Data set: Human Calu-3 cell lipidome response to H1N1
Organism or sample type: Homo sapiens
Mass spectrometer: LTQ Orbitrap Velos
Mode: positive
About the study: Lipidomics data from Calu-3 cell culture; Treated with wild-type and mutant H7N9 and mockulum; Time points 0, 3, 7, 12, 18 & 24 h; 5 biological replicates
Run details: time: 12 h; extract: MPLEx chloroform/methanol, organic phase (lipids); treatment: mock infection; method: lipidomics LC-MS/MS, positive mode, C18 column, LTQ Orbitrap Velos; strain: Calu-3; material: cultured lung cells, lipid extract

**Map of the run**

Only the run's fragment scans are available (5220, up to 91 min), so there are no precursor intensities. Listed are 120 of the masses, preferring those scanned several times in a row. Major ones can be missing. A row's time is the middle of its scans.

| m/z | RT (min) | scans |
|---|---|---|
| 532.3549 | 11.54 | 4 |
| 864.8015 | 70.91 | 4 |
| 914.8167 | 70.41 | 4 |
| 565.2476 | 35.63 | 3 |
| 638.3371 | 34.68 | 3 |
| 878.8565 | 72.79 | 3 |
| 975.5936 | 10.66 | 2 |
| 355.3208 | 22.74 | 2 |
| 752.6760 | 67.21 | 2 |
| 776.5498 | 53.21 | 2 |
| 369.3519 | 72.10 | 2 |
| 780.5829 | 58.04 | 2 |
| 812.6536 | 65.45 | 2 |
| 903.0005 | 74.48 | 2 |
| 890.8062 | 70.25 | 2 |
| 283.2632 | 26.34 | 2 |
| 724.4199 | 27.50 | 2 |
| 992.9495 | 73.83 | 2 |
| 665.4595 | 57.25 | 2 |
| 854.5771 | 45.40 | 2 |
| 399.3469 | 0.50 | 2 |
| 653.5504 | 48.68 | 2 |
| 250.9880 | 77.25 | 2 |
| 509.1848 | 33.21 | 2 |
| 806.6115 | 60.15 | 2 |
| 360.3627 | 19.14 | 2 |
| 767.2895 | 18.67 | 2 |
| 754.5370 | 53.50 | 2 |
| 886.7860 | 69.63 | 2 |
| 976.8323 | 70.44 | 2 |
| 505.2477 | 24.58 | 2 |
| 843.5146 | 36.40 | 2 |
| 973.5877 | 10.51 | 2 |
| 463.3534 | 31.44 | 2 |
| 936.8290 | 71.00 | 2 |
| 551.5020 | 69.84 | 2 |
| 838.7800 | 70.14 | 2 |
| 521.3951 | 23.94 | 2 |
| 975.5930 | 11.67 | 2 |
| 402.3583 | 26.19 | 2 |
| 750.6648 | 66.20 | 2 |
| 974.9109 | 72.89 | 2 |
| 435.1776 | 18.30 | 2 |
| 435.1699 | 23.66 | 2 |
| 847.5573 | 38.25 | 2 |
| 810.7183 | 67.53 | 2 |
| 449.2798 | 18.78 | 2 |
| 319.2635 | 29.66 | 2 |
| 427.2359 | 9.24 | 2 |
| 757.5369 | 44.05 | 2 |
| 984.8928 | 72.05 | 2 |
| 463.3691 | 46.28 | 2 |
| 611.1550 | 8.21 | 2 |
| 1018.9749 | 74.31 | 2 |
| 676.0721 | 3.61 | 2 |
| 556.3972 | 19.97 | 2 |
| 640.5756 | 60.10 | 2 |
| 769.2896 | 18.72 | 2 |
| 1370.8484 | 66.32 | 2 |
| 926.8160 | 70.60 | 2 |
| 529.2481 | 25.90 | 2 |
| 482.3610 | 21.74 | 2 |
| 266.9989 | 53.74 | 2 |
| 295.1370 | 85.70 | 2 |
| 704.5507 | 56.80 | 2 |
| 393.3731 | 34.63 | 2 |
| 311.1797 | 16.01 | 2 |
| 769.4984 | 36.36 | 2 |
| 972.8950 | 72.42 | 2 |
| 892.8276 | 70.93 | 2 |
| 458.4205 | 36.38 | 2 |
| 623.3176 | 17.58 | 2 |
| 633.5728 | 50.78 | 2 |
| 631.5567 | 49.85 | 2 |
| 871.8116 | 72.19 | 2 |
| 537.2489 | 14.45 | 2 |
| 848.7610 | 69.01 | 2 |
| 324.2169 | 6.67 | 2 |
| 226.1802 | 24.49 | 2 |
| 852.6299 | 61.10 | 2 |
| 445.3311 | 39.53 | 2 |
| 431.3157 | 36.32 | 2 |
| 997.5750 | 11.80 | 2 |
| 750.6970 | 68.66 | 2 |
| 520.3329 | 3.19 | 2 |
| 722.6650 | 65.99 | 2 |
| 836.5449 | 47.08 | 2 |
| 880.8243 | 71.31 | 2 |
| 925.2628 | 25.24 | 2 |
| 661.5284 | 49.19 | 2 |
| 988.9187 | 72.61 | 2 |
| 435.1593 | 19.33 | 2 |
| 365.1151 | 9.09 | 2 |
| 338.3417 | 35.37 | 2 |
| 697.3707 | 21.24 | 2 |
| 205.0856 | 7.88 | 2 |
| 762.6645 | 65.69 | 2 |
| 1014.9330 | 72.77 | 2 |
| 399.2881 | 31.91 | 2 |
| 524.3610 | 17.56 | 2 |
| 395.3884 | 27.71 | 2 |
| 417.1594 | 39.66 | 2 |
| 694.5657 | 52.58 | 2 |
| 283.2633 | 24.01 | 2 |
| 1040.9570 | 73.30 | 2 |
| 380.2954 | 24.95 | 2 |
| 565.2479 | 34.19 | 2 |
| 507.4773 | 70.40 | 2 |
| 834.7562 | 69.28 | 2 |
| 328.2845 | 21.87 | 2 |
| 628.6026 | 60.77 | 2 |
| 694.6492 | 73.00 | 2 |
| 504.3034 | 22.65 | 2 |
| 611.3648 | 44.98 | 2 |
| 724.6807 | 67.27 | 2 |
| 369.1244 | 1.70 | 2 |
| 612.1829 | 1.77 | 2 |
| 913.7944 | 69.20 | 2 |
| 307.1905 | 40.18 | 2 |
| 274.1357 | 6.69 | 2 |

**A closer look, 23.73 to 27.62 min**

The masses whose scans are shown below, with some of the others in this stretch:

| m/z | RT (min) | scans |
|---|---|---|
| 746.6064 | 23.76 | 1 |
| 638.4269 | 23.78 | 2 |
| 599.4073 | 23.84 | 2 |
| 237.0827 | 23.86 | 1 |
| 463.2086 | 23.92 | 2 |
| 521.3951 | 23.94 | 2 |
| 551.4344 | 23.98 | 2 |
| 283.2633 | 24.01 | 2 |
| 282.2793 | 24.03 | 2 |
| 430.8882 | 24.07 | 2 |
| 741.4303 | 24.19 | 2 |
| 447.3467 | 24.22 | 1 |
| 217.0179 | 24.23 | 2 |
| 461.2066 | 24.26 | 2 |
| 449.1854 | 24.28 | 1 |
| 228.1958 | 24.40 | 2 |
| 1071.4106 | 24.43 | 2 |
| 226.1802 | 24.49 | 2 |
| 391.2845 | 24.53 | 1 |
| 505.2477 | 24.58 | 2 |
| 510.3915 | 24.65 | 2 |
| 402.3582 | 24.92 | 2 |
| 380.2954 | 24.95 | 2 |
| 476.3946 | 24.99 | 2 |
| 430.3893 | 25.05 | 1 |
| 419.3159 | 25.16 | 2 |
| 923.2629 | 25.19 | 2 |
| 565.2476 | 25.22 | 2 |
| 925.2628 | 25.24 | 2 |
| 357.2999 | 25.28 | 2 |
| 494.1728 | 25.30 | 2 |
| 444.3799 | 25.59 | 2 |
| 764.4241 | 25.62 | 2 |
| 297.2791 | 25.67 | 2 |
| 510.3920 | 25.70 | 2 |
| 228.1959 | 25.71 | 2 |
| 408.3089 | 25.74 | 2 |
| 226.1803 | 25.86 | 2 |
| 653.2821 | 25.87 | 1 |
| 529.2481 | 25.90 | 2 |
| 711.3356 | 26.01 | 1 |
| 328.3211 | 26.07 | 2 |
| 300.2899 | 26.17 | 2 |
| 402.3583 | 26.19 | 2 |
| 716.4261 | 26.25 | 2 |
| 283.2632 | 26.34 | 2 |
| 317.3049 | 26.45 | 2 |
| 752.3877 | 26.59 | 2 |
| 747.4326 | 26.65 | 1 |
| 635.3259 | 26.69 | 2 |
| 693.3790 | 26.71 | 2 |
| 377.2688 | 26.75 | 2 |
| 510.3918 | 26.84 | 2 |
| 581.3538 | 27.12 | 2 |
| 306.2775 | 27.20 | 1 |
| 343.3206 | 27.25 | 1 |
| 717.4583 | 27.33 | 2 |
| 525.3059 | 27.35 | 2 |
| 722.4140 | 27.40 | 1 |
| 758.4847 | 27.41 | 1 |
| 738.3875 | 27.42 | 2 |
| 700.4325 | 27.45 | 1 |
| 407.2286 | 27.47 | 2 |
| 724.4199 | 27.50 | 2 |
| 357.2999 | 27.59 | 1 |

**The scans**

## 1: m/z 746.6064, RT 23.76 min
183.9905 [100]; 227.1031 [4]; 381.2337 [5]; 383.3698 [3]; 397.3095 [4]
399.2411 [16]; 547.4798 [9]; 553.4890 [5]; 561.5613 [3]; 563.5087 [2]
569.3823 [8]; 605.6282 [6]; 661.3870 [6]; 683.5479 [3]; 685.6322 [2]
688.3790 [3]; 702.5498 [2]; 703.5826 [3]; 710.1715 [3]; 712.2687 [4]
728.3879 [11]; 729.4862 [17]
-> Ion formula probably C42H85NO7P+. A better scan would help confirm this.

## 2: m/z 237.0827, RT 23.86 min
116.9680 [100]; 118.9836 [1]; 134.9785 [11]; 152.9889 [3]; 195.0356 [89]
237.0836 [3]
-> Likely inorganic or metal-containing ion.

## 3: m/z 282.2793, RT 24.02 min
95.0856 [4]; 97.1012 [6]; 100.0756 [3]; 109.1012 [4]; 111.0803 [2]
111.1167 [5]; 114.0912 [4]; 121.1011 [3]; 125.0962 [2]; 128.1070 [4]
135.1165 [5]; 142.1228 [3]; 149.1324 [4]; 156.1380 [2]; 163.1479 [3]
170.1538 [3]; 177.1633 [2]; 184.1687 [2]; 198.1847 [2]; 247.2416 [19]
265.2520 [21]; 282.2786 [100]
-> Tentatively the lipid FA 18:1 amide (C18H35NO, [M+H]+).
Fragment ions:
282.2786: precursor
265.2520: C18H33O+
247.2416: C18H31+
198.1847: C12H24NO+
184.1687: C11H22NO+
170.1538: C10H20NO+
156.1380: C9H18NO+
149.1324: C11H17+
142.1228: C8H16NO+
135.1165: C10H15+
128.1070: C7H14NO+
125.0962: C8H13O+
121.1011: C9H13+
114.0912: C6H12NO+
111.1167: C8H15+
111.0803: C7H11O+
109.1012: C8H13+
100.0756: C5H10NO+
97.1012: C7H13+
95.0856: C7H11+

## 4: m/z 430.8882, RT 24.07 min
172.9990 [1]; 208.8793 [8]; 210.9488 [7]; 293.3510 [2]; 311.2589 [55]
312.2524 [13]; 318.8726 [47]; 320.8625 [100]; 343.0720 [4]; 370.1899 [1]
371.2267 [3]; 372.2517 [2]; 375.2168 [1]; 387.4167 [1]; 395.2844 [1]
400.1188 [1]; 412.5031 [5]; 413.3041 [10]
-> Likely inorganic or metal-containing ion. A better scan would help confirm this.

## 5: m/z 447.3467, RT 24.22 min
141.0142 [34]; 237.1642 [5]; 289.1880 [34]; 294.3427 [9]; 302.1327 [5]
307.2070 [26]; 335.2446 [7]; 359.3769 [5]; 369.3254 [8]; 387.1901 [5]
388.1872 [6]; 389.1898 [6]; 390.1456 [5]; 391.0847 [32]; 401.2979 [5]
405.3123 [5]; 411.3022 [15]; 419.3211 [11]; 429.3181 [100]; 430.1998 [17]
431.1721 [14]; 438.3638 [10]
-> Ion formula probably C28H47O4+. A better scan would help confirm this. Much of the strong signal is not assigned to this ion.

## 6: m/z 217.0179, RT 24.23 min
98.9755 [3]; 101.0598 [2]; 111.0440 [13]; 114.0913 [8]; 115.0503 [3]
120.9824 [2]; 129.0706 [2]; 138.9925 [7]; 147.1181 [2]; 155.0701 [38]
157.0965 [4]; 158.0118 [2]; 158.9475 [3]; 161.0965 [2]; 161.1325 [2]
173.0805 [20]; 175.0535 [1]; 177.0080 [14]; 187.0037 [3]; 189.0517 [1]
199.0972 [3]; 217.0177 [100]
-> By mass alone: 111.0440 C6H7O2+.

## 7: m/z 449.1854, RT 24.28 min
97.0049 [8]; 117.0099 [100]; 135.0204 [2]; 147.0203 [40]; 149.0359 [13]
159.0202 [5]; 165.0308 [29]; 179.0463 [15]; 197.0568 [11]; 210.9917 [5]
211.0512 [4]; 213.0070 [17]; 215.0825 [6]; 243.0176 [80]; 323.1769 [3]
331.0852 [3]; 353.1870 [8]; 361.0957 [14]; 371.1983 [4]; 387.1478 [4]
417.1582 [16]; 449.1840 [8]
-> Ion formula probably C20H35O7P2+.
Fragment ions:
449.1840: precursor
417.1582: C19H31O6P2+
387.1478: C18H29O5P2+
361.0957: C15H23O6P2+
353.1870: C19H30O4P+
243.0176: C6H13O6P2+
215.0825: C10H16O3P+
213.0070: C5H11O5P2+
211.0512: C10H12O3P+
210.9917: C5H9O5P2+
179.0463: C6H12O4P+
165.0308: C5H10O4P+
159.0202: C6H8O3P+
149.0359: C5H10O3P+
147.0203: C5H8O3P+
97.0049: CH6O3P+

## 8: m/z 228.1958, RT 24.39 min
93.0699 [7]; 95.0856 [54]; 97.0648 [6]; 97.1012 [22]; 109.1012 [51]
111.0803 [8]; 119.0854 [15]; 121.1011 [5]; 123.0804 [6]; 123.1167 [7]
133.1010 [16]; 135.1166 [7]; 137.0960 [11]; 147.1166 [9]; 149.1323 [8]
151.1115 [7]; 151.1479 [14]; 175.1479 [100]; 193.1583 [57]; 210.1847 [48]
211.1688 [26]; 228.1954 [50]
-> Composition C13H26NO2+; not identified further.
Fragment ions:
228.1954: precursor
211.1688: C13H23O2+
210.1847: C13H24NO+
193.1583: C13H21O+
175.1479: C13H19+
151.1479: C11H19+
151.1115: C10H15O+
149.1323: C11H17+
147.1166: C11H15+
135.1166: C10H15+
133.1010: C10H13+
123.1167: C9H15+
123.0804: C8H11O+
121.1011: C9H13+
119.0854: C9H11+
111.0803: C7H11O+
109.1012: C8H13+
97.1012: C7H13+
97.0648: C6H9O+
95.0856: C7H11+
93.0699: C7H9+

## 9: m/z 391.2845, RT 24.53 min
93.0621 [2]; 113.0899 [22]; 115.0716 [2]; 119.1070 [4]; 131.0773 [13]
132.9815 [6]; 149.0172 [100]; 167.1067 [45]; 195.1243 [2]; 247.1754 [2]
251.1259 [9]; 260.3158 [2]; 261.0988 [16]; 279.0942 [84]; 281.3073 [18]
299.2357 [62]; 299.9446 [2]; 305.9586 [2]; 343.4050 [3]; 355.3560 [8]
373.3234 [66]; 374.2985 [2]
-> Ion formula probably C24H39O4+. Much of the strong signal is not assigned to this ion.

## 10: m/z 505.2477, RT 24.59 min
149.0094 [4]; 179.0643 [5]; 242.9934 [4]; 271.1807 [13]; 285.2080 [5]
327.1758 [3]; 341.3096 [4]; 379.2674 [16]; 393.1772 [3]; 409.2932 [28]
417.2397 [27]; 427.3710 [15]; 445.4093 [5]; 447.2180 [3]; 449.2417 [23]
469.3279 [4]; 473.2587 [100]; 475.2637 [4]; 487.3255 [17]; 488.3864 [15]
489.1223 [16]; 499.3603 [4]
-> Ion formula probably C24H43O7P2+. A better scan would help confirm this.

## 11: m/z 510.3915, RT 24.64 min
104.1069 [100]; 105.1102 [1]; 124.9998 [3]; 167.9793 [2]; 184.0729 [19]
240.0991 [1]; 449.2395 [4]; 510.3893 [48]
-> LPC O-18:0, C26H56NO6P, [M+H]+ (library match). Belongs to ether lysophosphatidylcholine.
Fragment ions:
510.3893: precursor
240.0991: C8H19NO5P+
184.0729: C5H15NO4P+
124.9998: C2H6O4P+
104.1069: C5H14NO+

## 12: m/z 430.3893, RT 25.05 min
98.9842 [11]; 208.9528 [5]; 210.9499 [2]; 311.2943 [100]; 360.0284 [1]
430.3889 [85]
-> Ion formula probably C25H52NO4+.
Fragment ions:
430.3889: precursor
311.2943: C20H39O2+

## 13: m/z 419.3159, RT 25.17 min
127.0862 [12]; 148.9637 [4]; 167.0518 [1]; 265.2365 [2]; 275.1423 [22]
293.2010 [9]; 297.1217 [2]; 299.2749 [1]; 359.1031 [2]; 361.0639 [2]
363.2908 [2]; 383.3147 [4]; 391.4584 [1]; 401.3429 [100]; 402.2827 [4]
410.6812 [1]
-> Ion formula probably C26H43O4+. A better scan would help confirm this. Much of the strong signal is not assigned to this ion.

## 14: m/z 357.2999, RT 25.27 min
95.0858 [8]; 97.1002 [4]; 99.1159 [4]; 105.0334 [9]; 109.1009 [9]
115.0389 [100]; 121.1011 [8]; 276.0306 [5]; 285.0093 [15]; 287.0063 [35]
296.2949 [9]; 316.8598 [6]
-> Likely formula C21H40O4 ([M+H]+, ion C21H41O4+). Likely class: Fatty Acyls.
Fragment ions:
121.1011: C9H13+
115.0389: C5H7O3+
109.1009: C8H13+
105.0334: C7H5O+
99.1159: C7H15+
95.0858: C7H11+

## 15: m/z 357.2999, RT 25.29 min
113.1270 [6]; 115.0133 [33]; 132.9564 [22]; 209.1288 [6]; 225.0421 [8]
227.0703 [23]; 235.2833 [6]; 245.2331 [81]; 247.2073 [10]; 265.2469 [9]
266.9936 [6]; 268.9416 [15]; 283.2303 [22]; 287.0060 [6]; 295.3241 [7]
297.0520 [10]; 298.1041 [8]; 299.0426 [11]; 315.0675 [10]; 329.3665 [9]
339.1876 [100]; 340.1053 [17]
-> Composition C21H41O4+; not identified further. A better scan would help confirm this. Much of the strong signal is not assigned to this ion.

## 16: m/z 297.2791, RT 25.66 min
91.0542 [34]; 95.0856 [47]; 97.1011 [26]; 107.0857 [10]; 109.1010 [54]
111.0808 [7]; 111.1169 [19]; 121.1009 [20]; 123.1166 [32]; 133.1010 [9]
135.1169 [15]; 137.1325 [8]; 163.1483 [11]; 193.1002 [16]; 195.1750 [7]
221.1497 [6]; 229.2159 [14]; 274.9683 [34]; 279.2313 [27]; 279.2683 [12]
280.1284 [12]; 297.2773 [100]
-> Likely formula C19H36O2 ([M+H]+, ion C19H37O2+).
Fragment ions:
297.2773: precursor
279.2683: C19H35O+
229.2159: C14H29O2+
195.1750: C13H23O+
163.1483: C12H19+
137.1325: C10H17+
135.1169: C10H15+
133.1010: C10H13+
123.1166: C9H15+
121.1009: C9H13+
111.1169: C8H15+
111.0808: C7H11O+
109.1010: C8H13+
107.0857: C8H11+
97.1011: C7H13+
95.0856: C7H11+
91.0542: C7H7+

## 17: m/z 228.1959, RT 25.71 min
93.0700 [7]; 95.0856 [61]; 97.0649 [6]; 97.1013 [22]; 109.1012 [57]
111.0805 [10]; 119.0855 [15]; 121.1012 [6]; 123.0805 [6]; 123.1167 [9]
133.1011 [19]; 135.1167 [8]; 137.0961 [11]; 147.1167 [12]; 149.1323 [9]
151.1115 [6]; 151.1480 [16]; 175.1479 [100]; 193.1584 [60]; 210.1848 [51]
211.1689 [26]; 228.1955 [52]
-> Composition C13H26NO2+; not identified further. Likely class: Fatty Acyls.
Fragment ions:
228.1955: precursor
211.1689: C13H23O2+
210.1848: C13H24NO+
193.1584: C13H21O+
175.1479: C13H19+
151.1480: C11H19+
151.1115: C10H15O+
149.1323: C11H17+
147.1167: C11H15+
135.1167: C10H15+
133.1011: C10H13+
123.1167: C9H15+
123.0805: C8H11O+
121.1012: C9H13+
119.0855: C9H11+
111.0805: C7H11O+
109.1012: C8H13+
97.1013: C7H13+
97.0649: C6H9O+
95.0856: C7H11+
93.0700: C7H9+

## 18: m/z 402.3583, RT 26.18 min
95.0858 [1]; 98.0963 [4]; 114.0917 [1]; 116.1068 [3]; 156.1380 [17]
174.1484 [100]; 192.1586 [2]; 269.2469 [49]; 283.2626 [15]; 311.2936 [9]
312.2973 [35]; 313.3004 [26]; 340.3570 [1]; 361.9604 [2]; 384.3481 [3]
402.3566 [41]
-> Likely formula C23H47NO4 ([M+H]+, ion C23H48NO4+).
Fragment ions:
402.3566: precursor
311.2936: C20H39O2+
283.2626: C18H35O2+
269.2469: C17H33O2+
174.1484: C9H20NO2+
156.1380: C9H18NO+

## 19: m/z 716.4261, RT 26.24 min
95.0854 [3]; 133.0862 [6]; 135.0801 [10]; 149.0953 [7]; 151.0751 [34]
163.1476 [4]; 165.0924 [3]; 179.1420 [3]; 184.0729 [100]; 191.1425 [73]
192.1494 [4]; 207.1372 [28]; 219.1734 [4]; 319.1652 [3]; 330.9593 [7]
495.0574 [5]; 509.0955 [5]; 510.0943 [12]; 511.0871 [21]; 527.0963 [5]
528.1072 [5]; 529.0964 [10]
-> [M+H]+ of PC 32:9, C40H62NO8P (rule-based lipid annotation).
Fragment ions:
219.1734: C15H23O+
207.1372: C13H19O2+
191.1425: C13H19O+
184.0729: C5H15NO4P+
151.0751: C9H11O2+
149.0953: C10H13O+
135.0801: C9H11O+

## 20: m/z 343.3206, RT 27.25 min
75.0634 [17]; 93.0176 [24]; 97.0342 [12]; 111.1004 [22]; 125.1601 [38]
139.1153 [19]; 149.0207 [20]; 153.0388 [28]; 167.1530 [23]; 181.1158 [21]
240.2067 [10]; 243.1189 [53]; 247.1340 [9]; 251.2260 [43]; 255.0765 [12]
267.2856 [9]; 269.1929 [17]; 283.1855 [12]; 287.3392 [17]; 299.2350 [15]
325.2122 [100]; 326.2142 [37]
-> Ion formula probably C21H43O3+. Much of the strong signal is not assigned to this ion.

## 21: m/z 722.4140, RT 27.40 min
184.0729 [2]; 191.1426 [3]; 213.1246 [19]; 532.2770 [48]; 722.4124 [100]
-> Tentatively Antioxidant TH-1790, Cc1cc(C(C)(C)C)c(O)c(C)c1Cn1c(=O)n(Cc2c(C)cc(C(C)(C)C)c(O)c2C)c(=O)n(Cc2c(C)cc(C(C)(C)C)c(O)c2C)c1=O (C42H57N3O6, [M+Na]+). Likely class: Benzene and substituted derivatives.
Fragment ions:
722.4124: precursor
532.2770: C29H39N3NaO5+
213.1246: C13H18NaO+
191.1426: C13H19O+
Possible structures for C42H57N3O6 [M+Na]+ (probability):
Antioxidant TH-1790, Cc1cc(C(C)(C)C)c(O)c(C)c1Cn1c(=O)n(Cc2c(C)cc(C(C)(C)C)c(O)c2C)c(=O)n(Cc2c(C)cc(C(C)(C)C)c(O)c2C)c1=O (57%)
CCc1cc(Cn2c(=O)n(Cc3cc(CC)c(O)c(C(C)(C)C)c3)c(=O)n(Cc3cc(CC)c(O)c(C(C)(C)C)c3)c2=O)cc(C(C)(C)C)c1O (4%)
CC(C)c1cc(Cn2c(=O)n(Cc3cc(C(C)C)c(O)c(C(C)C)c3)c(=O)n(Cc3cc(C(C)C)c(O)c(C(C)C)c3)c2=O)cc(C(C)C)c1O (4%)
not listed (35%)

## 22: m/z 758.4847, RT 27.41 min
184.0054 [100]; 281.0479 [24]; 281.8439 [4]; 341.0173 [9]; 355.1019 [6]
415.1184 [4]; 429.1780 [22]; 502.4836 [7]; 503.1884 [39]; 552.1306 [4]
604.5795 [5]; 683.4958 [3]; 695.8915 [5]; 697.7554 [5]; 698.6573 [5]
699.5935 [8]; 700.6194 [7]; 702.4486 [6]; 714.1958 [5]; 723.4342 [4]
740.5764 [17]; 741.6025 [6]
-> Ion formula probably C44H64N5O6+. This ion alone may not settle the call. Much of the strong signal is not assigned to this ion.

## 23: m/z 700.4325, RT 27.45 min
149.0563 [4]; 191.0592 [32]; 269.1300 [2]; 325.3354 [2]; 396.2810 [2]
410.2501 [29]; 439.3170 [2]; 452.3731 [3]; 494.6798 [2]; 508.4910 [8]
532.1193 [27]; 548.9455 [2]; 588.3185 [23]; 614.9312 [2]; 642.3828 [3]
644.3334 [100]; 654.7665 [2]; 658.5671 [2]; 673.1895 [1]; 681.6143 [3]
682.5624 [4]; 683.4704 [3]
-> Appears at about the same time as scan 21, and together they fit one molecule, C42H57N3O6, as [M+Na]+ there and [M+H]+ here. The ion is then C42H58N3O6+.

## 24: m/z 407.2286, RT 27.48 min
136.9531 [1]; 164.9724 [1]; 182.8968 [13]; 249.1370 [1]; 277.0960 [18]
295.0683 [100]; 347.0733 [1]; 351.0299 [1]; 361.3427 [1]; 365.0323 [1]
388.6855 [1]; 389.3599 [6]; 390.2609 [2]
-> Composition C20H39O4S2+; not identified further. A better scan would help confirm this. Much of the strong signal is not assigned to this ion.

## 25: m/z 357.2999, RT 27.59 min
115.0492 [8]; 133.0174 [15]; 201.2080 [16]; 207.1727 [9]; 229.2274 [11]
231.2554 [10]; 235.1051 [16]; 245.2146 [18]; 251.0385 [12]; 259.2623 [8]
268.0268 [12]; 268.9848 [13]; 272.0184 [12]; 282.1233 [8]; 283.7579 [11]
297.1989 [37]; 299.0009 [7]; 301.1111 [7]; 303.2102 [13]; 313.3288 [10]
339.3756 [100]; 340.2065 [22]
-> Ion formula probably C21H41O4+. A better scan would help confirm this. Much of the strong signal is not assigned to this ion.

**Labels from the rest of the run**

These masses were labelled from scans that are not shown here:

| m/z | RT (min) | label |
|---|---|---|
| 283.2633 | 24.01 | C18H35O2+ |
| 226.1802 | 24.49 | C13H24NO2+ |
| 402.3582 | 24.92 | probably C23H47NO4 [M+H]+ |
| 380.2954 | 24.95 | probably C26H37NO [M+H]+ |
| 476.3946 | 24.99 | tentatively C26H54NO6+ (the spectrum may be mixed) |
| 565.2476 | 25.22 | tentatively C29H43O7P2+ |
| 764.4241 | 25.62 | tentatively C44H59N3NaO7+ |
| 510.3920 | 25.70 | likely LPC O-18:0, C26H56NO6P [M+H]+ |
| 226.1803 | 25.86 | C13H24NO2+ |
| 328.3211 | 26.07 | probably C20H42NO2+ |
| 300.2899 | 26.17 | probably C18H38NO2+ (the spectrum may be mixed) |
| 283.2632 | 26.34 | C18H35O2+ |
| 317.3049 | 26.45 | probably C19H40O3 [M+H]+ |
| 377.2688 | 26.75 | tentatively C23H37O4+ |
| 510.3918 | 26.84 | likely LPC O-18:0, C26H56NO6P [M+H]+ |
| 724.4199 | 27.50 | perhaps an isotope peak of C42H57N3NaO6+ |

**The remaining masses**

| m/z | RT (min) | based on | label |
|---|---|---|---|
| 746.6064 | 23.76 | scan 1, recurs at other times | tentatively C42H85NO7P+ (perhaps background, or a peak's tail) |
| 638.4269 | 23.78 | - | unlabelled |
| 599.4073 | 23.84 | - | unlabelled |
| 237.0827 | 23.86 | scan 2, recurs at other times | probably an inorganic or metal-containing ion (perhaps background, or a peak's tail) |
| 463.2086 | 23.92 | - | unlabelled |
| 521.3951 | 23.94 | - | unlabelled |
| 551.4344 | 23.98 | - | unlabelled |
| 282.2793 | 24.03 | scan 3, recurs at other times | tentatively FA 18:1 amide, C18H35NO [M+H]+, usually a lab contaminant (perhaps background, or a peak's tail) |
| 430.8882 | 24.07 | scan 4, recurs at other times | probably an inorganic or metal-containing ion (perhaps background, or a peak's tail) |
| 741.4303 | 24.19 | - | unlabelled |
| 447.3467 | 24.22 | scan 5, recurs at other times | tentatively C28H47O4+ (the spectrum may be mixed) (perhaps background, or a peak's tail) |
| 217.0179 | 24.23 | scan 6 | unlabelled |
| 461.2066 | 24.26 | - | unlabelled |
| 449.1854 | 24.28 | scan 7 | tentatively C20H35O7P2+ |
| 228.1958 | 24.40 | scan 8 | C13H26NO2+ |
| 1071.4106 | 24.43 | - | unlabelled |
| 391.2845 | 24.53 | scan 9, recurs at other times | tentatively C24H39O4+ (the spectrum may be mixed) (perhaps background, or a peak's tail) |
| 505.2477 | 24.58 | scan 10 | tentatively C24H43O7P2+ |
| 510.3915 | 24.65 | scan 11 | putatively LPC O-18:0, C26H56NO6P [M+H]+ |
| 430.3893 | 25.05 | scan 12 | tentatively C25H52NO4+ |
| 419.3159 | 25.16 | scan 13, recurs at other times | tentatively C26H43O4+ (the spectrum may be mixed) (perhaps background, or a peak's tail) |
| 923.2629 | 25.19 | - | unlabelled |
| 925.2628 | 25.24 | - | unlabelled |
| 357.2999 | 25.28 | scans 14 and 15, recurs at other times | probably C21H40O4 [M+H]+ (perhaps background, or a peak's tail) |
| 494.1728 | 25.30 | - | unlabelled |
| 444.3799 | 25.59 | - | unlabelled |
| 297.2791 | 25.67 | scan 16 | probably C19H36O2 [M+H]+ |
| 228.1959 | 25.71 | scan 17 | C13H26NO2+ |
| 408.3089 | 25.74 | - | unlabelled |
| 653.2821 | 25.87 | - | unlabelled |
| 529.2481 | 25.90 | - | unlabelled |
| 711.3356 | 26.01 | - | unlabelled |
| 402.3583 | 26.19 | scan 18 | probably C23H47NO4 [M+H]+ |
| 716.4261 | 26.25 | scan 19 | PC 32:9, C40H62NO8P [M+H]+ |
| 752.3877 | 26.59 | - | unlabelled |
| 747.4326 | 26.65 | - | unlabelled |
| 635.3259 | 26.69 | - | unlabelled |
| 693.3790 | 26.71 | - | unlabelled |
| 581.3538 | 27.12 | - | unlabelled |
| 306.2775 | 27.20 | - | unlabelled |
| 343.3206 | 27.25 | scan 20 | tentatively C21H43O3+ (the spectrum may be mixed) |
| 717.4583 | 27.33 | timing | probably [M+NH4]+ of the molecule that gives 722.4140 (tentatively Antioxidant TH-1790), usually a lab contaminant |
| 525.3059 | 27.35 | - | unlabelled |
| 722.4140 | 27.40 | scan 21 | tentatively Antioxidant TH-1790, C42H57N3O6 [M+Na]+, usually a lab contaminant |
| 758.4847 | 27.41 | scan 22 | tentatively C44H64N5O6+ (the spectrum may be mixed) |
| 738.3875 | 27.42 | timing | probably [M+K]+ of the molecule that gives 722.4140 (tentatively Antioxidant TH-1790), usually a lab contaminant |
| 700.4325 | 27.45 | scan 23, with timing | probably [M+H]+ of the molecule that gives 722.4140 (tentatively Antioxidant TH-1790), usually a lab contaminant |
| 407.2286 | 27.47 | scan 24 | probably C20H39O4S2+ (the spectrum may be mixed) |
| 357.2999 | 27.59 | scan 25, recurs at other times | tentatively C21H41O4+ (the spectrum may be mixed) (perhaps background, or a peak's tail) |

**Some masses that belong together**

- At 27.40 min, 4 masses probably come from one molecule, tentatively Antioxidant TH-1790 (C42H57N3O6), usually a lab contaminant: 722.4140 [M+Na]+, 700.4325 [M+H]+, 717.4583 [M+NH4]+ and 738.3875 [M+K]+.